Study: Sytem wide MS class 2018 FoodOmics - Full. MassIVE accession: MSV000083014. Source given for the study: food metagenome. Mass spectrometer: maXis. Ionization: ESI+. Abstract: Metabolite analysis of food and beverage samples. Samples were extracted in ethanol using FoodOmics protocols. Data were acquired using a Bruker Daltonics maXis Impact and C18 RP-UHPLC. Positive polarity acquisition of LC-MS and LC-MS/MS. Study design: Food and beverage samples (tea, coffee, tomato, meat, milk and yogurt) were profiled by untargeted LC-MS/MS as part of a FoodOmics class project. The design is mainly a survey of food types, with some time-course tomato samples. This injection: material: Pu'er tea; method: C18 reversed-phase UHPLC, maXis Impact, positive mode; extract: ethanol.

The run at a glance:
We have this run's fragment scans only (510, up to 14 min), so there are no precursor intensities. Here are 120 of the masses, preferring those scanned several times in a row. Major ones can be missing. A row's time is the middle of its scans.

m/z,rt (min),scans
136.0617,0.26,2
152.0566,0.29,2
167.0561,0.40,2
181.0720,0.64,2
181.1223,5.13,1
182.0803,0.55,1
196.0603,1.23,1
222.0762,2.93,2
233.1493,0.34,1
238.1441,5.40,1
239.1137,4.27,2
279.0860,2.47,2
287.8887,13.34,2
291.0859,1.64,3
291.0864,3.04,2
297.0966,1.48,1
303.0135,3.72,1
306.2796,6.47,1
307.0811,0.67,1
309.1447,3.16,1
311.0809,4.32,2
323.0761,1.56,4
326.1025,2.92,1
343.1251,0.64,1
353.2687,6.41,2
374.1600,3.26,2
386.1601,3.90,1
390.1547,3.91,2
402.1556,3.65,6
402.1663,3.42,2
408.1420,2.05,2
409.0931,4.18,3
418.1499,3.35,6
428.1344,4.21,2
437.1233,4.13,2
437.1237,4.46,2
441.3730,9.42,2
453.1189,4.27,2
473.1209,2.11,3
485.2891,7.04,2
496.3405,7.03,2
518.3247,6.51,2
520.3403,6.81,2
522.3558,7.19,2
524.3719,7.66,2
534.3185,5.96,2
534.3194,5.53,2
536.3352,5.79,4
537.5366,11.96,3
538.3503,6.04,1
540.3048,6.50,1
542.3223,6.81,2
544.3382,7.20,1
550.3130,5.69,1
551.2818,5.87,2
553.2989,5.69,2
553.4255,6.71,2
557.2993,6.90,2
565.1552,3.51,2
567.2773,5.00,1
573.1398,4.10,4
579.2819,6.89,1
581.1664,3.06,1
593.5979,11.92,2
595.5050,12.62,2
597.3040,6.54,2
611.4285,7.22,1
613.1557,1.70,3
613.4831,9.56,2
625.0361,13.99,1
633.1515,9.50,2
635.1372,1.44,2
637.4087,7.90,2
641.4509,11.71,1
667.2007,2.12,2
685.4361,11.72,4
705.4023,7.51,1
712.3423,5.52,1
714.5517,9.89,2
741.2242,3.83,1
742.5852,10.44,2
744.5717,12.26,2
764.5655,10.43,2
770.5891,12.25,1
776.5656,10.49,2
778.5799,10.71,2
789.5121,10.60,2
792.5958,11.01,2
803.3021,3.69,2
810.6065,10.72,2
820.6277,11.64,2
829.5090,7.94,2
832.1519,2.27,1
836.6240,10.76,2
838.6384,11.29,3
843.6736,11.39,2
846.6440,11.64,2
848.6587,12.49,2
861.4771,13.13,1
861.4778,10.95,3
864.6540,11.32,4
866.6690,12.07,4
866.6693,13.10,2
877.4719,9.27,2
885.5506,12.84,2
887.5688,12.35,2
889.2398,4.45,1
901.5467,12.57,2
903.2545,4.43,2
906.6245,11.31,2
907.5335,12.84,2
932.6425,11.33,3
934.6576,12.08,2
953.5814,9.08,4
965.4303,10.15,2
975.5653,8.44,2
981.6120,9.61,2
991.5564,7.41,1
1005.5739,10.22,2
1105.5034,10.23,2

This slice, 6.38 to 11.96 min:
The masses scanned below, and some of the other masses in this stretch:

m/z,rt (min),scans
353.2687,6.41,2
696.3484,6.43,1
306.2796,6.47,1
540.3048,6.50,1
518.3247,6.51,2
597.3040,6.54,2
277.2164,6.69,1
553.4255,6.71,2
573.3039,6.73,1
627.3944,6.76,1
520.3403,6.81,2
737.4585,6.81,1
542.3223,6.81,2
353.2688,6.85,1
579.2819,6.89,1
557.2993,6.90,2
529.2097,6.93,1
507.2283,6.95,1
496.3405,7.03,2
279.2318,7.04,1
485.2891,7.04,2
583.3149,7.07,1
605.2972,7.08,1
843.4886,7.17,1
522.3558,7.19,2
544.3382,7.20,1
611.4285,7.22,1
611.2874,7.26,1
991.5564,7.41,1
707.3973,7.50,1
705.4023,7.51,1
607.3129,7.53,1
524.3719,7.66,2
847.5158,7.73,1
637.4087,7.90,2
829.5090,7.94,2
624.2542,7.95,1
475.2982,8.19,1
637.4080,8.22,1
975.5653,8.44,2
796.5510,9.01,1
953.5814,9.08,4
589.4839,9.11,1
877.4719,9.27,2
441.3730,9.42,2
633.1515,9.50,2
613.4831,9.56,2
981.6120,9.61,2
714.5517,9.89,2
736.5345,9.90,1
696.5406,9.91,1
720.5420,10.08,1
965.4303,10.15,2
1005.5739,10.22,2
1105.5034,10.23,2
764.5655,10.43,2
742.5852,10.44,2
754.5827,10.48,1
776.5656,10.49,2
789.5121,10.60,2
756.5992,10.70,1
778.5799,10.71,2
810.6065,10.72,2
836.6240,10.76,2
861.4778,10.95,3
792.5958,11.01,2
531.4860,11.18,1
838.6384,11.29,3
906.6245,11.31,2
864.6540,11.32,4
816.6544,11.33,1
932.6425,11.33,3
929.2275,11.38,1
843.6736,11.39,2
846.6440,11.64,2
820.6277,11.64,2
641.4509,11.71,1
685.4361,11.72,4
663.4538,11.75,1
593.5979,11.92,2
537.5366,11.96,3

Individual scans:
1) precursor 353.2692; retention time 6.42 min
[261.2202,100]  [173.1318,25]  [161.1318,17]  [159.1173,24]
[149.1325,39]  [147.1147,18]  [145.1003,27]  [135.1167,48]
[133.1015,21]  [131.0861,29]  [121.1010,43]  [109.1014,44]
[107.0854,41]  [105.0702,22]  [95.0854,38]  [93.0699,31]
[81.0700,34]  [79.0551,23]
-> Ion formula C21H37O4+; adduct and structure open. Confidence 1.00. Class: Fatty Acyls.
Peak formulas, by exact mass: m/z 79.0551 C6H7+ | m/z 81.0700 C6H9+ | m/z 93.0699 C7H9+ | m/z 95.0854 C7H11+ | m/z 105.0702 C8H9+ | m/z 107.0854 C8H11+ | m/z 109.1014 C8H13+ | m/z 121.1010 C9H13+ | m/z 131.0861 C10H11+ | m/z 133.1015 C10H13+ | m/z 135.1167 C10H15+ | m/z 145.1003 C11H13+ | m/z 149.1325 C11H17+ | m/z 159.1173 C12H15+ | m/z 161.1318 C12H17+ | m/z 173.1318 C13H17+

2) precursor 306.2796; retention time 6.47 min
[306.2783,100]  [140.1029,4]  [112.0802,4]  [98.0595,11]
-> A weak lead: FA 16:2 amide of pyrrolidine, C20H35NO, [M+H]+. Confidence 0.66.
Peak formulas, by exact mass: m/z 98.0595 C5H8NO+ | m/z 306.2783 C20H36NO+ precursor

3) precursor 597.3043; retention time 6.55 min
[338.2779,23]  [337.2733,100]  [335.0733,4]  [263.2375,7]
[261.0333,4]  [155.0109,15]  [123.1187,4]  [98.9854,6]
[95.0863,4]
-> A weak lead: LPI 18:2, C27H49O12P, [M+H]+. Confidence 0.67.
Peak formulas, by exact mass: m/z 95.0863 C7H11+ | m/z 155.0109 C3H8O5P+ | m/z 263.2375 C18H31O+ | m/z 335.0733 C9H20O11P+ | m/z 337.2733 C21H37O3+

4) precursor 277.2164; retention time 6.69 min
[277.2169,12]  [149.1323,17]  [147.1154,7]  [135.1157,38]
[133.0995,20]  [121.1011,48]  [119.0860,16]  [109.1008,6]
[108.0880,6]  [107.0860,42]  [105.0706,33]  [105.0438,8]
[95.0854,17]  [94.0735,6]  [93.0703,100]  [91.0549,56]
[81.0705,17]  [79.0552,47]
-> Ion formula C18H29O2+; adduct and structure open. Confidence 1.00. Class: Fatty Acyls. Possibly formed in the source.
Peak formulas, by exact mass: m/z 79.0552 C6H7+ | m/z 81.0705 C6H9+ | m/z 91.0549 C7H7+ | m/z 93.0703 C7H9+ | m/z 95.0854 C7H11+ | m/z 105.0706 C8H9+ | m/z 107.0860 C8H11+ | m/z 109.1008 C8H13+ | m/z 119.0860 C9H11+ | m/z 121.1011 C9H13+ | m/z 149.1323 C11H17+ | m/z 277.2169 C18H29O2+ precursor

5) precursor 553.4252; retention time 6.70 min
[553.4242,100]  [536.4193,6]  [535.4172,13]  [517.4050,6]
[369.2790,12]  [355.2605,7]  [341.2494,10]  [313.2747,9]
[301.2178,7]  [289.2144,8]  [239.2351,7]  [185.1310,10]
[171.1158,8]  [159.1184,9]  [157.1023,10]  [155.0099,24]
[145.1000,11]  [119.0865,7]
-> Ion formula probably C36H57O4+. This scan alone may not settle the call.

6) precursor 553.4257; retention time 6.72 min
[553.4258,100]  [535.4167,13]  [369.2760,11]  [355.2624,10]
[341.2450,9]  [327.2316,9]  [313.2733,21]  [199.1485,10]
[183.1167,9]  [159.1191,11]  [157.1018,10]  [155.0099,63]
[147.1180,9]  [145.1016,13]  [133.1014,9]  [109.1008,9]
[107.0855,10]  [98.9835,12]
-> Ion formula probably C36H57O4+.

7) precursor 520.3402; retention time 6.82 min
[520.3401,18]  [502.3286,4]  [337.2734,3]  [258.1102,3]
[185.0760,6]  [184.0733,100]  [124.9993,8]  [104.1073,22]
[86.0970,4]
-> LPC 18:2, C26H50NO7P, [M+H]+; lysophosphatidylcholine by its class-specific fragments. The chain is known only by its carbons and double bonds.
Peak formulas, by exact mass: m/z 86.0970 C5H12N+ | m/z 104.1073 C5H14NO+ | m/z 124.9993 C2H6O4P+ | m/z 184.0733 C5H15NO4P+ | m/z 520.3401 C26H51NO7P+ precursor

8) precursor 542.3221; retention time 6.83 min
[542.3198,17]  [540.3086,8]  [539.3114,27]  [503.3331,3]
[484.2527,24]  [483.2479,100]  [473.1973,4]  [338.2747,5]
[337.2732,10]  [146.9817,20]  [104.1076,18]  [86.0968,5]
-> Appears at about the same time as scan 7, and together they fit one molecule, C26H50NO7P, as [M+H]+ there and [M+Na]+ here. So this ion is probably C26H50NNaO7P+.
Peak formulas, by exact mass: m/z 86.0968 C5H12N+ | m/z 104.1076 C5H14NO+ | m/z 146.9817 C2H5NaO4P+ | m/z 337.2732 C21H37O3+ | m/z 483.2479 C23H41NaO7P+ loss of C3H9N | m/z 542.3198 C26H50NNaO7P+ precursor

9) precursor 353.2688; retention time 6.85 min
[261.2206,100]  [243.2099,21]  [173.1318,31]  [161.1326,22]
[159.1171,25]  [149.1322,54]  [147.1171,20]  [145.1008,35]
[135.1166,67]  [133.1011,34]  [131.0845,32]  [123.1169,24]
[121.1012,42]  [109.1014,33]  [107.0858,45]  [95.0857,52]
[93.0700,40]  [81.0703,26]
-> Ion formula C21H37O4+; adduct and structure open. Confidence 1.00. Class: Fatty Acyls.
Peak formulas, by exact mass: m/z 81.0703 C6H9+ | m/z 93.0700 C7H9+ | m/z 95.0857 C7H11+ | m/z 107.0858 C8H11+ | m/z 109.1014 C8H13+ | m/z 121.1012 C9H13+ | m/z 123.1169 C9H15+ | m/z 133.1011 C10H13+ | m/z 135.1166 C10H15+ | m/z 145.1008 C11H13+ | m/z 147.1171 C11H15+ | m/z 149.1322 C11H17+ | m/z 159.1171 C12H15+ | m/z 161.1326 C12H17+ | m/z 173.1318 C13H17+ | m/z 243.2099 C18H27+ | m/z 261.2206 C18H29O+ loss of C3H8O3

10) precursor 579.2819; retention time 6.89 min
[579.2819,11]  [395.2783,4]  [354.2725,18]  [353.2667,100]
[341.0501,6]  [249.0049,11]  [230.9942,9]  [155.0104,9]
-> Likely the lipid SQMG 16:0 (C25H48O11S, [M+Na]+). Confidence 0.75.
Peak formulas, by exact mass: m/z 230.9942 C6H8NaO6S+ | m/z 249.0049 C6H10NaO7S+ | m/z 341.0501 C9H18NaO10S+ | m/z 353.2667 C19H38NaO4+ | m/z 579.2819 C25H48NaO11S+ precursor

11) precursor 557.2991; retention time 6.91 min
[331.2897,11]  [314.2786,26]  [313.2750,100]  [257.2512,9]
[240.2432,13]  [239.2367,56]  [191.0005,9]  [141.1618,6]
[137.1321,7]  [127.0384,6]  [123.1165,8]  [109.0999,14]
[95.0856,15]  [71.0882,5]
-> Elutes with scan 10, and the two masses fit one molecule, C25H48O11S, as [M+Na]+ there and [M+H]+ here. That would make the ion C25H49O11S+.

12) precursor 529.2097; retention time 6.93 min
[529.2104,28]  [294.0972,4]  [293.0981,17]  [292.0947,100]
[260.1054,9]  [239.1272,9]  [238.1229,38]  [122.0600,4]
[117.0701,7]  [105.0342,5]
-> [M+Na]+ of C32H30N2O4. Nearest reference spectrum Asperphenamate, c1cccc(CC(NC(=O)c2ccccc2)C(=O)OCC(Cc2ccccc2)NC(=O)c2ccccc2)c1; the fit is partial, so an isomer is as likely. Class: Organic acids and derivatives / Carboxylic acids and derivatives.
Peak formulas, by exact mass: m/z 105.0342 C7H5O+ | m/z 117.0701 C9H9+ | m/z 122.0600 C7H8NO+ | m/z 238.1229 C16H16NO+ | m/z 260.1054 C16H15NNaO+ | m/z 292.0947 C16H15NNaO3+ | m/z 529.2104 C32H30N2NaO4+ precursor

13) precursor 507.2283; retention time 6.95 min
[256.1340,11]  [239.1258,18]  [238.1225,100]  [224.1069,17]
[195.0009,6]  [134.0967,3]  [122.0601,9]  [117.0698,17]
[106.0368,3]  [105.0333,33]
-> Appears at about the same time as scan 12, and the two masses fit one molecule, C32H30N2O4, as [M+Na]+ there and [M+H]+ here. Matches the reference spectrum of Asperphenamate. Formula C32H30N2O4, ion [M+H]+, structure O=C(NC(COC(=O)C(Cc1ccccc1)NC(=O)c1ccccc1)Cc1ccccc1)c1ccccc1. Compound class: Organic acids and derivatives / Carboxylic acids and derivatives.
Peak formulas, by exact mass: m/z 105.0333 C7H5O+ benzoyl | m/z 117.0698 C9H9+ | m/z 122.0601 C7H8NO+ | m/z 134.0967 C9H12N+ | m/z 224.1069 C15H14NO+ | m/z 238.1225 C16H16NO+ | m/z 256.1340 C16H18NO2+

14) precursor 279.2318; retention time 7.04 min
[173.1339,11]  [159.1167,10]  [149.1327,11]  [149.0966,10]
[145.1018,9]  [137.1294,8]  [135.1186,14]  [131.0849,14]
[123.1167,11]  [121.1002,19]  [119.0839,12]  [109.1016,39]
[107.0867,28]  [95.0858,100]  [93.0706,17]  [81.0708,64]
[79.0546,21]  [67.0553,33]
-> Ion formula C18H31O2+; adduct and structure open. Confidence 1.00. Class: Fatty Acyls.
Peak formulas, by exact mass: m/z 79.0546 C6H7+ | m/z 81.0708 C6H9+ | m/z 93.0706 C7H9+ | m/z 95.0858 C7H11+ | m/z 109.1016 C8H13+ | m/z 121.1002 C9H13+ | m/z 123.1167 C9H15+ | m/z 131.0849 C10H11+ | m/z 145.1018 C11H13+ | m/z 149.0966 C10H13O+ | m/z 149.1327 C11H17+

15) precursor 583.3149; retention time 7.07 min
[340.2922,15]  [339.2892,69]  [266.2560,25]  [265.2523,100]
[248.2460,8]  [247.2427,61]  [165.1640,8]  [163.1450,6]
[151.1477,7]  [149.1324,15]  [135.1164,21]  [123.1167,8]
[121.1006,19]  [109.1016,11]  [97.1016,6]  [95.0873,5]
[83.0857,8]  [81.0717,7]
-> Likely formula C27H50O11S ([M+H]+, ion C27H51O11S+). Confidence 0.92. Class: Glycerolipids.
Peak formulas, by exact mass: m/z 83.0857 C6H11+ | m/z 97.1016 C7H13+ | m/z 109.1016 C8H13+ | m/z 121.1006 C9H13+ | m/z 123.1167 C9H15+ | m/z 135.1164 C10H15+ | m/z 149.1324 C11H17+ | m/z 151.1477 C11H19+ | m/z 165.1640 C12H21+ | m/z 247.2427 C18H31+ | m/z 265.2523 C18H33O+ | m/z 339.2892 C21H39O3+

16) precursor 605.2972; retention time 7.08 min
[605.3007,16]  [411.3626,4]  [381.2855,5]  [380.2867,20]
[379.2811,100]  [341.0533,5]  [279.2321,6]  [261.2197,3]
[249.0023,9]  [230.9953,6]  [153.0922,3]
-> Comes out with scan 15, and together they fit one molecule, C27H50O11S, as [M+H]+ there and [M+Na]+ here. That would make the ion C27H50NaO11S+.
Peak formulas, by exact mass: m/z 230.9953 C8H7O6S+ | m/z 279.2321 C18H31O2+ | m/z 341.0533 C11H17O10S+ | m/z 379.2811 C21H40NaO4+ | m/z 605.3007 C27H50NaO11S+ precursor

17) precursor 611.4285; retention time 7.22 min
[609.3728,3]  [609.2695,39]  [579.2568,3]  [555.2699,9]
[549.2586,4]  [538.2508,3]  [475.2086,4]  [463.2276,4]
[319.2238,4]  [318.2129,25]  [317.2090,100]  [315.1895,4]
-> Ion formula probably C36H60NaO6+. Confidence 0.72.
Peak formulas, by exact mass: m/z 317.2090 C18H30NaO3+

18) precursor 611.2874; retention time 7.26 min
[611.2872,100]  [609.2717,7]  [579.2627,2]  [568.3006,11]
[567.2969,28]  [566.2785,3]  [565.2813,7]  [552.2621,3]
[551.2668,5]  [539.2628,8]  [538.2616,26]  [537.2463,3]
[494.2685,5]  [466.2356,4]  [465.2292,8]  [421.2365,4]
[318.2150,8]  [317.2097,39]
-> Ion formula probably C35H39N4O6+. Confidence 0.89. Class: Tetrapyrroles and derivatives.
Possible structures for C35H38N4O6 [M+H]+ (probability): CCC1c2cc3[nH]c4c(c3C)C(=O)C(C(=O)O)c4c3nc(cc4[nH]c(cc(n2)C1C)c(C(C)=O)c4C)C(C)C3CCC(=O)OC: 8% | C=Cc1c(C)c2cc3nc(c(CC(=O)OC)c4nc(cc5[nH]c(cc1[nH]2)c(C)c5CC)C(C)=C4C(=O)O)C(CCC(=O)O)C3C: 7% | C=CC1=C(C)C(C=c2[nH]c(=Cc3[nH]c(C=C4NC(=O)C(C)=C4C=C)c(C)c3CCC(=O)OC)c(CCC(=O)OC)c2C)=NC1=O: 6% | not listed: 79%
Peak formulas, by exact mass: m/z 317.2097 C18H27N3O2+• | m/z 421.2365 C27H33O4+ | m/z 465.2292 C29H29N4O2+ | m/z 494.2685 C33H36NO3+ | m/z 565.2813 C34H37N4O4+ loss of CH2O2 | m/z 567.2969 C34H39N4O4+ loss of CO2 | m/z 611.2872 C35H39N4O6+ precursor

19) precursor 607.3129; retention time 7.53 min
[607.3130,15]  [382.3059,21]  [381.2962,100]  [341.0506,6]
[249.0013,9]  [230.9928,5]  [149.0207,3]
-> Likely the lipid SQMG 18:0 (C27H52O11S, [M+Na]+). Confidence 0.79.
Peak formulas, by exact mass: m/z 341.0506 C9H18NaO10S+ | m/z 381.2962 C21H42NaO4+ | m/z 607.3130 C27H52NaO11S+ precursor

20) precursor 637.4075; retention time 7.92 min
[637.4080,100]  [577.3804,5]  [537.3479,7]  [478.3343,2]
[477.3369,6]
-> Ion formula C37H58NaO7+; adduct and structure open. This scan alone may not settle the call.

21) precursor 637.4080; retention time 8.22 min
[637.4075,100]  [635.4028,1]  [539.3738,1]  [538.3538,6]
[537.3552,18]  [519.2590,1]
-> Likely formula C37H58O7 ([M+Na]+, ion C37H58NaO7+). Confidence 0.98.
Possible structures for C37H58O7 [M+Na]+ (probability): CC=C(C)C(=O)OC1CC(C)(C)CC2C3=CCC4C5(C)CCC(O)C(C)(C)C5CCC4(C)C3(C)C(O)C(O)C12COC(C)=O: 11% | CC=C(C)C(=O)OC1C(O)C2(COC(C)=O)C(O)CC3(C)C(=CCC4C5(C)CCC(O)C(C)(C)C5CCC43C)C2CC1(C)C: 6% | CC=C(C)C(=O)OC1CC(C)(C)CC2C3=CCC4C5(C)CCC(O)C(C)(C)C5CCC4(C)C3(C)C(O)C(OC(C)=O)C12CO: 5% | CC=C(C)C(=O)OC1CC(C)(C)CC2C3=CCC4C5(C)CCC(O)C(C)(C)C5CCC4(C)C3(C)C(OC(C)=O)C(O)C12CO: 5% | not listed: 73%
Peak formulas, by exact mass: m/z 537.3552 C32H50NaO5+ | m/z 539.3738 C34H51O5+ loss of C3H7NaO2

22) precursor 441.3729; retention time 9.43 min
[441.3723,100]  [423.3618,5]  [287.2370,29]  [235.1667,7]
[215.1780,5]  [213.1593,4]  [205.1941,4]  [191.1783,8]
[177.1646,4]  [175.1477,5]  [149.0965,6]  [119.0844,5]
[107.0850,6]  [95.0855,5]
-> Likely formula C30H48O2 ([M+H]+, ion C30H49O2+). Confidence 0.89.
Peak formulas, by exact mass: m/z 95.0855 C7H11+ | m/z 107.0850 C8H11+ | m/z 149.0965 C10H13O+ | m/z 175.1477 C13H19+ | m/z 177.1646 C13H21+ | m/z 205.1941 C15H25+ | m/z 287.2370 C20H31O+ | m/z 423.3618 C30H47O+ loss of H2O | m/z 441.3723 C30H49O2+ precursor

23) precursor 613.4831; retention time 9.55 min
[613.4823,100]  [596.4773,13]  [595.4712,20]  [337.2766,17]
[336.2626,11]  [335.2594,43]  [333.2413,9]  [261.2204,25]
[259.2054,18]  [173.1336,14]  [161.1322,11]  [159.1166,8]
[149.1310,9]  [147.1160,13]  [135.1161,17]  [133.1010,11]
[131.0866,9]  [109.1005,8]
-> Likely formula C39H64O5 ([M+H]+, ion C39H65O5+). Confidence 0.89. Class: Glycerolipids.
Peak formulas, by exact mass: m/z 109.1005 C8H13+ | m/z 133.1010 C10H13+ | m/z 135.1161 C10H15+ | m/z 147.1160 C11H15+ | m/z 159.1166 C12H15+ | m/z 161.1322 C12H17+ | m/z 259.2054 C18H27O+ | m/z 261.2204 C18H29O+ | m/z 333.2413 C21H33O3+ | m/z 335.2594 C21H35O3+ | m/z 595.4712 C39H63O4+ loss of H2O | m/z 613.4823 C39H65O5+ precursor

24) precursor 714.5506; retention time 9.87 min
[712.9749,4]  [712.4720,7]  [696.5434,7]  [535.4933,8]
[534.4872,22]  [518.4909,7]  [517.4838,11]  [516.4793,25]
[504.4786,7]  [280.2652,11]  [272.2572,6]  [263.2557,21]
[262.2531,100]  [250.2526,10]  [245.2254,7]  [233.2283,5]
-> A weak lead: HexCer 34:2;O3, C40H75NO9, [M+H]+. Confidence 0.53.
Peak formulas, by exact mass: m/z 245.2254 C18H29+ | m/z 250.2526 C17H32N+ | m/z 262.2531 C18H32N+ | m/z 504.4786 C33H62NO2+ | m/z 516.4793 C34H62NO2+ | m/z 534.4872 C34H64NO3+ | m/z 696.5434 C40H74NO8+ loss of H2O

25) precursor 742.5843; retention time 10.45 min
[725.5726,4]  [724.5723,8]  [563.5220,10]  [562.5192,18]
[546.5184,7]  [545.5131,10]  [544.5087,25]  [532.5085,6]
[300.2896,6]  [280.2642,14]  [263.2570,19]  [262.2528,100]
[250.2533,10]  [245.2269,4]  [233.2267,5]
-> Likely formula C42H79NO9 ([M+H]+, ion C42H80NO9+). Confidence 1.00. Class: Sphingolipids.
Peak formulas, by exact mass: m/z 233.2267 C17H29+ | m/z 245.2269 C18H29+ | m/z 250.2533 C17H32N+ | m/z 262.2528 C18H32N+ | m/z 280.2642 C18H34NO+ | m/z 300.2896 C18H38NO2+ | m/z 532.5085 C35H66NO2+ | m/z 544.5087 C36H66NO2+ | m/z 562.5192 C36H68NO3+ | m/z 724.5723 C42H78NO8+ loss of H2O

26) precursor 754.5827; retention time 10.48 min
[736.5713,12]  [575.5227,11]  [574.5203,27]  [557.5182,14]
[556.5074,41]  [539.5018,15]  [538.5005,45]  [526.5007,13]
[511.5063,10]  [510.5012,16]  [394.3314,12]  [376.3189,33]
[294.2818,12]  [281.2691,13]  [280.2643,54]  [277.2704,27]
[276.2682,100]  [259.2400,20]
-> Likely formula C43H79NO9 ([M+H]+, ion C43H80NO9+). Confidence 0.99.
Peak formulas, by exact mass: m/z 276.2682 C19H34N+ | m/z 280.2643 C18H34NO+ | m/z 394.3314 C24H44NO3+ | m/z 511.5063 C33H67O3+ | m/z 556.5074 C37H66NO2+ | m/z 557.5182 C37H67NO2+• | m/z 574.5203 C37H68NO3+ | m/z 736.5713 C43H78NO8+ loss of H2O

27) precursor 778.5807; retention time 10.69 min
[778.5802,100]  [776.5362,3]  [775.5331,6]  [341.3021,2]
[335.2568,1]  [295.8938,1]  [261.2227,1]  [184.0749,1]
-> Ion formula C43H81NNaO9+; adduct and structure open. This ion alone may not settle the call.

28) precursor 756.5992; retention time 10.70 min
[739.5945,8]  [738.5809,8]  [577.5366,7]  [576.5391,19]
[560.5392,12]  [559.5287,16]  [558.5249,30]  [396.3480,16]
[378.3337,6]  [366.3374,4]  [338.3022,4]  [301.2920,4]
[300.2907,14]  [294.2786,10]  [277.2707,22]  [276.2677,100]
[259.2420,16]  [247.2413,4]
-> Likely formula C43H81NO9 ([M+H]+, ion C43H82NO9+). Confidence 0.99. Class: Sphingolipids.
Peak formulas, by exact mass: m/z 247.2413 C18H31+ | m/z 259.2420 C19H31+ | m/z 276.2677 C19H34N+ | m/z 294.2786 C19H36NO+ | m/z 300.2907 C18H38NO2+ | m/z 366.3374 C23H44NO2+ | m/z 396.3480 C24H46NO3+ | m/z 558.5249 C37H68NO2+ | m/z 559.5287 C34H71O5+ | m/z 560.5392 C37H70NO2+ | m/z 577.5366 C41H69O+

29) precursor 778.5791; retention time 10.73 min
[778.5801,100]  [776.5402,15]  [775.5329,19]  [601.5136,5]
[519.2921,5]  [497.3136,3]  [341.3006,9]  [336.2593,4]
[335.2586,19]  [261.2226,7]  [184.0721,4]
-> Comes out with scan 28, and the two masses fit one molecule, C43H81NO9, as [M+H]+ there and [M+Na]+ here. So this ion is probably C43H81NNaO9+.

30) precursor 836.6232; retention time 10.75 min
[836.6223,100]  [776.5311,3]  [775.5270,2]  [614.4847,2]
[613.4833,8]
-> Ion formula C46H87NNaO10+; adduct and structure open. This ion alone may not settle the call.

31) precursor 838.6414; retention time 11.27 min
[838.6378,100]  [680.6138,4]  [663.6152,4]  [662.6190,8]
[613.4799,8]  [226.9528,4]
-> Ion formula probably C46H89NNaO10+. Confidence 0.64.
Peak formulas, by exact mass: m/z 680.6138 C40H83NNaO5+ | m/z 838.6378 C46H89NNaO10+ precursor

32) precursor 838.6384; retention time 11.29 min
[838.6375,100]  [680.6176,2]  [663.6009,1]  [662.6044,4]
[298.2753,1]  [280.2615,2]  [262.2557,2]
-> A weak lead: HexCer 40:1;O4, C46H89NO10, [M+Na]+. This ion alone may not settle the call. Confidence 0.62.
Peak formulas, by exact mass: m/z 280.2615 C16H35NNaO+ | m/z 662.6044 C40H81NNaO4+ | m/z 838.6375 C46H89NNaO10+ precursor

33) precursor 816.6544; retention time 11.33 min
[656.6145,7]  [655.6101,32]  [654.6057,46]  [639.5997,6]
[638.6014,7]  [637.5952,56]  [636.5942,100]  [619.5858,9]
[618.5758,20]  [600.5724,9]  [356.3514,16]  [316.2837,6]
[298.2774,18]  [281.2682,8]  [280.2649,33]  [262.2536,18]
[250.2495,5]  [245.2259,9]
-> Appears at about the same time as scan 32, and together they fit one molecule, C46H89NO10, as [M+Na]+ there and [M+H]+ here. A weak lead: HexCer 40:1;O4, C46H89NO10, [M+H]+. Confidence 0.67.
Peak formulas, by exact mass: m/z 245.2259 C18H29+ | m/z 262.2536 C18H32N+ | m/z 316.2837 C18H38NO3+ | m/z 356.3514 C22H46NO2+ | m/z 618.5758 C44H74O+• | m/z 636.5942 C40H78NO4+ | m/z 654.6057 C40H80NO5+

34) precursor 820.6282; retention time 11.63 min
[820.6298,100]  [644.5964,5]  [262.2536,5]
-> Likely the lipid HexCer 40:2;O3 (C46H87NO9, [M+Na]+). This scan alone may not settle the call. Confidence 0.73.
Peak formulas, by exact mass: m/z 262.2536 C18H32N+ | m/z 820.6298 C46H87NNaO9+ precursor

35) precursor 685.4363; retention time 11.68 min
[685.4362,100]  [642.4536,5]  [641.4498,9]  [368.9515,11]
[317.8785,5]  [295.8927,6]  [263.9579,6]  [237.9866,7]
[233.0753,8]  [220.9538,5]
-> Ion formula C42H63NaO4P+; adduct and structure open. This ion alone may not settle the call.

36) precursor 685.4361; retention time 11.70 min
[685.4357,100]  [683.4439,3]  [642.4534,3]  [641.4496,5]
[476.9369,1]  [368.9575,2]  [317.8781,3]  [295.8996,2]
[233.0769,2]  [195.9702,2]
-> Ion formula C42H63NaO4P+; adduct and structure open. This ion alone may not settle the call.

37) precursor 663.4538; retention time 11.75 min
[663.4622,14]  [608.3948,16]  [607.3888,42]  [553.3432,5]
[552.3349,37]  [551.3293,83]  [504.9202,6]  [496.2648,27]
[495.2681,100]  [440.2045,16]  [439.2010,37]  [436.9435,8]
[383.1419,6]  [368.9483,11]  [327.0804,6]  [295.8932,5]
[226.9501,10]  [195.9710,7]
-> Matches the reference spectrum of Tris(2,4-di-tert-butylphenyl)phosphate. Formula C42H63O4P, ion [M+H]+, structure CC(C)(C)c1ccc(OP(=O)(Oc2ccc(C(C)(C)C)cc2C(C)(C)C)Oc2ccc(C(C)(C)C)cc2C(C)(C)C)c(C(C)(C)C)c1. Regioisomers cannot be ruled out by MS2. Belongs to Organic acids and derivatives / Organic phosphoric acids and derivatives.
Peak formulas, by exact mass: m/z 383.1419 C22H24O4P+ | m/z 551.3293 C34H48O4P+ | m/z 607.3888 C38H56O4P+ loss of C4H8

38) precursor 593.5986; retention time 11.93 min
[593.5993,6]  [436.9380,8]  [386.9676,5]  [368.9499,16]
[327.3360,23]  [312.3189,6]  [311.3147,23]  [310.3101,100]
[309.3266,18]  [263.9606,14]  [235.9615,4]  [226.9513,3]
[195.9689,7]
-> [M+H]+ of C38H76N2O2; a weak lead is CCCCCCCCCCCCCCCCCC(=O)NCCNC(=O)CCCCCCCCCCCCCCCCC or something close to it. This scan alone may not settle the call. Confidence 0.69.
Peak formulas, by exact mass: m/z 309.3266 C20H41N2+ | m/z 310.3101 C20H40NO+ | m/z 327.3360 C20H43N2O+ | m/z 593.5993 C38H77N2O2+ precursor

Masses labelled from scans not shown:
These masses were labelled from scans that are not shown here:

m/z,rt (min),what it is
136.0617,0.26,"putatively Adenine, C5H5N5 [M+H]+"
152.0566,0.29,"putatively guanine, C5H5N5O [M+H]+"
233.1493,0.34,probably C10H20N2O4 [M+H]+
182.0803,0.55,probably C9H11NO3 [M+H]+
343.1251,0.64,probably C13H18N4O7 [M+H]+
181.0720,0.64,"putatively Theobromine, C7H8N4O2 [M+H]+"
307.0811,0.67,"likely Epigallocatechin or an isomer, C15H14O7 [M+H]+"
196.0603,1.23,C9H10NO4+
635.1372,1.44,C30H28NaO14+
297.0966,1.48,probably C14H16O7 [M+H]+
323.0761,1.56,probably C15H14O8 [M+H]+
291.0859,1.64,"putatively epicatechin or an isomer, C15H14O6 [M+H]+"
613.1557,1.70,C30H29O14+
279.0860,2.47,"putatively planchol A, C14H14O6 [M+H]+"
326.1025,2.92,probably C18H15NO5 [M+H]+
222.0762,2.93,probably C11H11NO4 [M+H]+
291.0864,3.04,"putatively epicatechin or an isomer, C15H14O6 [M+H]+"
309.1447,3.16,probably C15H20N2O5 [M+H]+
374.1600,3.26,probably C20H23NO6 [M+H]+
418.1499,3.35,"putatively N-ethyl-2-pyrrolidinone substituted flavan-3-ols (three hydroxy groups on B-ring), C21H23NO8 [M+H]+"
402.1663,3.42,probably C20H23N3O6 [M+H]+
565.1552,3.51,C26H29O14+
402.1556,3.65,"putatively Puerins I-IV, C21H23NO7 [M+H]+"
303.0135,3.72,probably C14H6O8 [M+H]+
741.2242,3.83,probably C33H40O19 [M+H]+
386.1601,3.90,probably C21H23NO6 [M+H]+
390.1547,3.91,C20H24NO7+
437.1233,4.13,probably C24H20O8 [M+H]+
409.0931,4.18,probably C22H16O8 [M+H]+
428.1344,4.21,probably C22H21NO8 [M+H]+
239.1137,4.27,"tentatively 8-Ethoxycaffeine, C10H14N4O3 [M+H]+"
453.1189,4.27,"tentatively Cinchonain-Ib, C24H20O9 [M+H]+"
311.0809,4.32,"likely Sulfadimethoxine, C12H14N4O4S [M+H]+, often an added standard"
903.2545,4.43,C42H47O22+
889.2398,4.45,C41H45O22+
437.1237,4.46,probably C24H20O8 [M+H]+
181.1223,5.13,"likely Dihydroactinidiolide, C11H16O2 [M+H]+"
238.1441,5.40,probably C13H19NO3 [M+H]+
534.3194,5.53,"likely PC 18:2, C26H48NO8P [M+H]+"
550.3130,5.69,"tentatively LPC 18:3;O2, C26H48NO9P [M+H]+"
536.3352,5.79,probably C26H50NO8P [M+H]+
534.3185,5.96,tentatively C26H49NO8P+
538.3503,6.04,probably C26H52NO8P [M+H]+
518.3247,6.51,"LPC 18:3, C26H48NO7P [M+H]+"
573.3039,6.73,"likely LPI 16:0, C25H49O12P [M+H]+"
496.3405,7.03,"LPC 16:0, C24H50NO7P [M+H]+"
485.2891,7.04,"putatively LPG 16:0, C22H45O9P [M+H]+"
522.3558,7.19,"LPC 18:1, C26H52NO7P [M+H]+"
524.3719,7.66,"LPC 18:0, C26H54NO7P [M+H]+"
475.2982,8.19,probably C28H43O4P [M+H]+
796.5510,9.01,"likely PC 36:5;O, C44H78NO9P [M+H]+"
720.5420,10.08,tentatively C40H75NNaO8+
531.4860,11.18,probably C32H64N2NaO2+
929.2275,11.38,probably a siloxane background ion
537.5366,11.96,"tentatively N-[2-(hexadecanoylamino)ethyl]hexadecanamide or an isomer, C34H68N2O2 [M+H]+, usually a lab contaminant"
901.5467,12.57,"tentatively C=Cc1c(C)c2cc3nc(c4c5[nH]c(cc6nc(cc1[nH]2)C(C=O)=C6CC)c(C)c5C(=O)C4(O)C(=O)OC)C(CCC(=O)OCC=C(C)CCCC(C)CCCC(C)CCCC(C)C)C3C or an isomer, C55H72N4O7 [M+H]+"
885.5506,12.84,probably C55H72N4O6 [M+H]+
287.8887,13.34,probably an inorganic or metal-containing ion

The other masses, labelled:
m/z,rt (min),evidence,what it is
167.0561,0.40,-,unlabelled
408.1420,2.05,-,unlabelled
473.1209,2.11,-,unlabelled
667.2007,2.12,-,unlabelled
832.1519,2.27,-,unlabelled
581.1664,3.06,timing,probably [2M+H]+ of the molecule that gives 291.0864 (putatively epicatechin or an isomer)
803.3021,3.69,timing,probably [2M+H]+ of the molecule that gives 402.1556 (putatively Puerins I-IV)
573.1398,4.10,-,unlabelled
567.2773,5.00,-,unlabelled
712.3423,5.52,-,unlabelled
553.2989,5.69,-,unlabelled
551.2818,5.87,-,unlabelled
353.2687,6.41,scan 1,C21H37O4+
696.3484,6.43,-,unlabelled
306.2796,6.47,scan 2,"tentatively FA 16:2 amide of pyrrolidine, C20H35NO [M+H]+"
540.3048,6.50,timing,probably [M+Na]+ of the molecule that gives 518.3247 (LPC 18:3)
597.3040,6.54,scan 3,"tentatively LPI 18:2, C27H49O12P [M+H]+"
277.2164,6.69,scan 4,C18H29O2+
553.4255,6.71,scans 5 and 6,tentatively C36H57O4+
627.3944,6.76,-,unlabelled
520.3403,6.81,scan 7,"LPC 18:2, C26H50NO7P [M+H]+"
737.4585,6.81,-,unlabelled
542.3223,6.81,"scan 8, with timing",probably [M+Na]+ of the molecule that gives 520.3403 (LPC 18:2)
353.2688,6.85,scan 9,C21H37O4+
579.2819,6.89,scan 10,"likely SQMG 16:0, C25H48O11S [M+Na]+"
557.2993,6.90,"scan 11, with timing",probably [M+H]+ of the molecule that gives 579.2819 (likely SQMG 16:0)
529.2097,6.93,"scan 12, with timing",probably [M+Na]+ of the molecule that gives 507.2283 (putatively Asperphenamate)
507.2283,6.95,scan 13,"putatively Asperphenamate, C32H30N2O4 [M+H]+"
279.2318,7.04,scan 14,C18H31O2+
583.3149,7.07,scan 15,probably C27H50O11S [M+H]+
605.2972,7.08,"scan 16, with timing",probably [M+Na]+ of the molecule that gives 583.3149 (C27H50O11S)
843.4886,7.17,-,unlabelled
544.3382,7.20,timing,probably [M+Na]+ of the molecule that gives 522.3558 (LPC 18:1)
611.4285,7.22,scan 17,tentatively C36H60NaO6+
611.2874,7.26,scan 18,tentatively C35H39N4O6+
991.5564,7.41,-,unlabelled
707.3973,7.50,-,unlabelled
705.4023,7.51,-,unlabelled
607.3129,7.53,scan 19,"likely SQMG 18:0, C27H52O11S [M+Na]+"
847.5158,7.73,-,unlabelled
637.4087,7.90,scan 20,probably C37H58NaO7+
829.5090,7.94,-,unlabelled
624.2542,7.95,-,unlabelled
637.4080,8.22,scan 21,probably C37H58O7 [M+Na]+
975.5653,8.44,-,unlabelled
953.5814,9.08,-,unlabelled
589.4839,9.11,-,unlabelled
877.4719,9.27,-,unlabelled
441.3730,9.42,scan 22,probably C30H48O2 [M+H]+
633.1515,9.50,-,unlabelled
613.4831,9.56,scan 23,probably C39H64O5 [M+H]+
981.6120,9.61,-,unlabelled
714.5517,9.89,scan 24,"tentatively HexCer 34:2;O3, C40H75NO9 [M+H]+"
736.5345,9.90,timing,probably [M+Na]+ of the molecule that gives 714.5517 (tentatively HexCer 34:2;O3)
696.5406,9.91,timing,probably [M+H-H2O]+ of the molecule that gives 714.5517 (tentatively HexCer 34:2;O3)
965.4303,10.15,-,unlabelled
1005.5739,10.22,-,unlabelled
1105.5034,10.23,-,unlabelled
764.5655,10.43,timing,probably [M+Na]+ of the molecule that gives 742.5852 (C42H79NO9)
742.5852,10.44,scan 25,probably C42H79NO9 [M+H]+
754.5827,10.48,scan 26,probably C43H79NO9 [M+H]+
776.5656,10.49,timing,probably [M+Na]+ of the molecule that gives 754.5827 (C43H79NO9)
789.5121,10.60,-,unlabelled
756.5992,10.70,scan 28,probably C43H81NO9 [M+H]+
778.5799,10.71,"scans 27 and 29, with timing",probably [M+Na]+ of the molecule that gives 756.5992 (C43H81NO9)
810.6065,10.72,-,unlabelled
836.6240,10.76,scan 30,probably C46H87NNaO10+
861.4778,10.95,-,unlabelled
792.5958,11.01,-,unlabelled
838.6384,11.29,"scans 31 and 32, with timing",probably [M+Na]+ of the molecule that gives 816.6544 (tentatively HexCer 40:1;O4)
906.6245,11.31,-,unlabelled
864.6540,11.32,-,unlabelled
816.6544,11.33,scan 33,"tentatively HexCer 40:1;O4, C46H89NO10 [M+H]+"
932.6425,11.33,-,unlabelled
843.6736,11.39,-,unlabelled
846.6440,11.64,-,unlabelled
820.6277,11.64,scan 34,"likely HexCer 40:2;O3, C46H87NO9 [M+Na]+"
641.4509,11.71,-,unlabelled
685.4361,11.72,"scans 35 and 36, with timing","probably [M+Na]+ of the molecule that gives 663.4538 (putatively Tris(2,4-di-tert-butylphenyl)phosphate), usually a lab contaminant"
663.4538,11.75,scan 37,"putatively Tris(2,4-di-tert-butylphenyl)phosphate, C42H63O4P [M+H]+, usually a lab contaminant"
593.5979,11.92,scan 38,"tentatively CCCCCCCCCCCCCCCCCC(=O)NCCNC(=O)CCCCCCCCCCCCCCCCC or an isomer, C38H76N2O2 [M+H]+, usually a lab contaminant"
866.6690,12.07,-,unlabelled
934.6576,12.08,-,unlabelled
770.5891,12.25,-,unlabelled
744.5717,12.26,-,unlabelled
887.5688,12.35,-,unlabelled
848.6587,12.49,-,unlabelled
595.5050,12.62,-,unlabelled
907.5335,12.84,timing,probably [M+Na]+ of the molecule that gives 885.5506 (C55H72N4O6)
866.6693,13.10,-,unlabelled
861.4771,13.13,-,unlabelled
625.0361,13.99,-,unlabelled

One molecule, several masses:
- At 3.04 min, 2 masses probably come from one molecule, putatively epicatechin or an isomer (C15H14O6): 291.0864 [M+H]+ and 581.1664 [2M+H]+.
- At 3.65 min, 2 masses probably come from one molecule, putatively Puerins I-IV (C21H23NO7): 402.1556 [M+H]+ and 803.3021 [2M+H]+.
- At 6.51 min, 2 masses probably come from one molecule, LPC 18:3 (C26H48NO7P): 518.3247 [M+H]+ and 540.3048 [M+Na]+.
- At 6.81 min, 2 masses probably come from one molecule, LPC 18:2 (C26H50NO7P): 520.3403 [M+H]+ and 542.3223 [M+Na]+.
- At 6.89 min, 2 masses probably come from one molecule, likely SQMG 16:0 (C25H48O11S): 579.2819 [M+Na]+ and 557.2993 [M+H]+.
- At 6.95 min, 2 masses probably come from one molecule, putatively Asperphenamate (C32H30N2O4): 507.2283 [M+H]+ and 529.2097 [M+Na]+.
- At 7.07 min, 2 masses probably come from one molecule, C27H50O11S: 583.3149 [M+H]+ and 605.2972 [M+Na]+.
- At 7.19 min, 2 masses probably come from one molecule, LPC 18:1 (C26H52NO7P): 522.3558 [M+H]+ and 544.3382 [M+Na]+.
- At 9.89 min, 3 masses probably come from one molecule, tentatively HexCer 34:2;O3 (C40H75NO9): 714.5517 [M+H]+, 736.5345 [M+Na]+ and 696.5406 [M+H-H2O]+.
- At 10.44 min, 2 masses probably come from one molecule, C42H79NO9: 742.5852 [M+H]+ and 764.5655 [M+Na]+.
- At 10.48 min, 2 masses probably come from one molecule, C43H79NO9: 754.5827 [M+H]+ and 776.5656 [M+Na]+.
- At 10.70 min, 2 masses probably come from one molecule, C43H81NO9: 756.5992 [M+H]+ and 778.5799 [M+Na]+.
- At 11.33 min, 2 masses probably come from one molecule, tentatively HexCer 40:1;O4 (C46H89NO10): 816.6544 [M+H]+ and 838.6384 [M+Na]+.
- At 11.75 min, 2 masses probably come from one molecule, putatively Tris(2,4-di-tert-butylphenyl)phosphate (C42H63O4P), usually a lab contaminant: 663.4538 [M+H]+ and 685.4361 [M+Na]+.
- At 12.84 min, 2 masses probably come from one molecule, C55H72N4O6: 885.5506 [M+H]+ and 907.5335 [M+Na]+.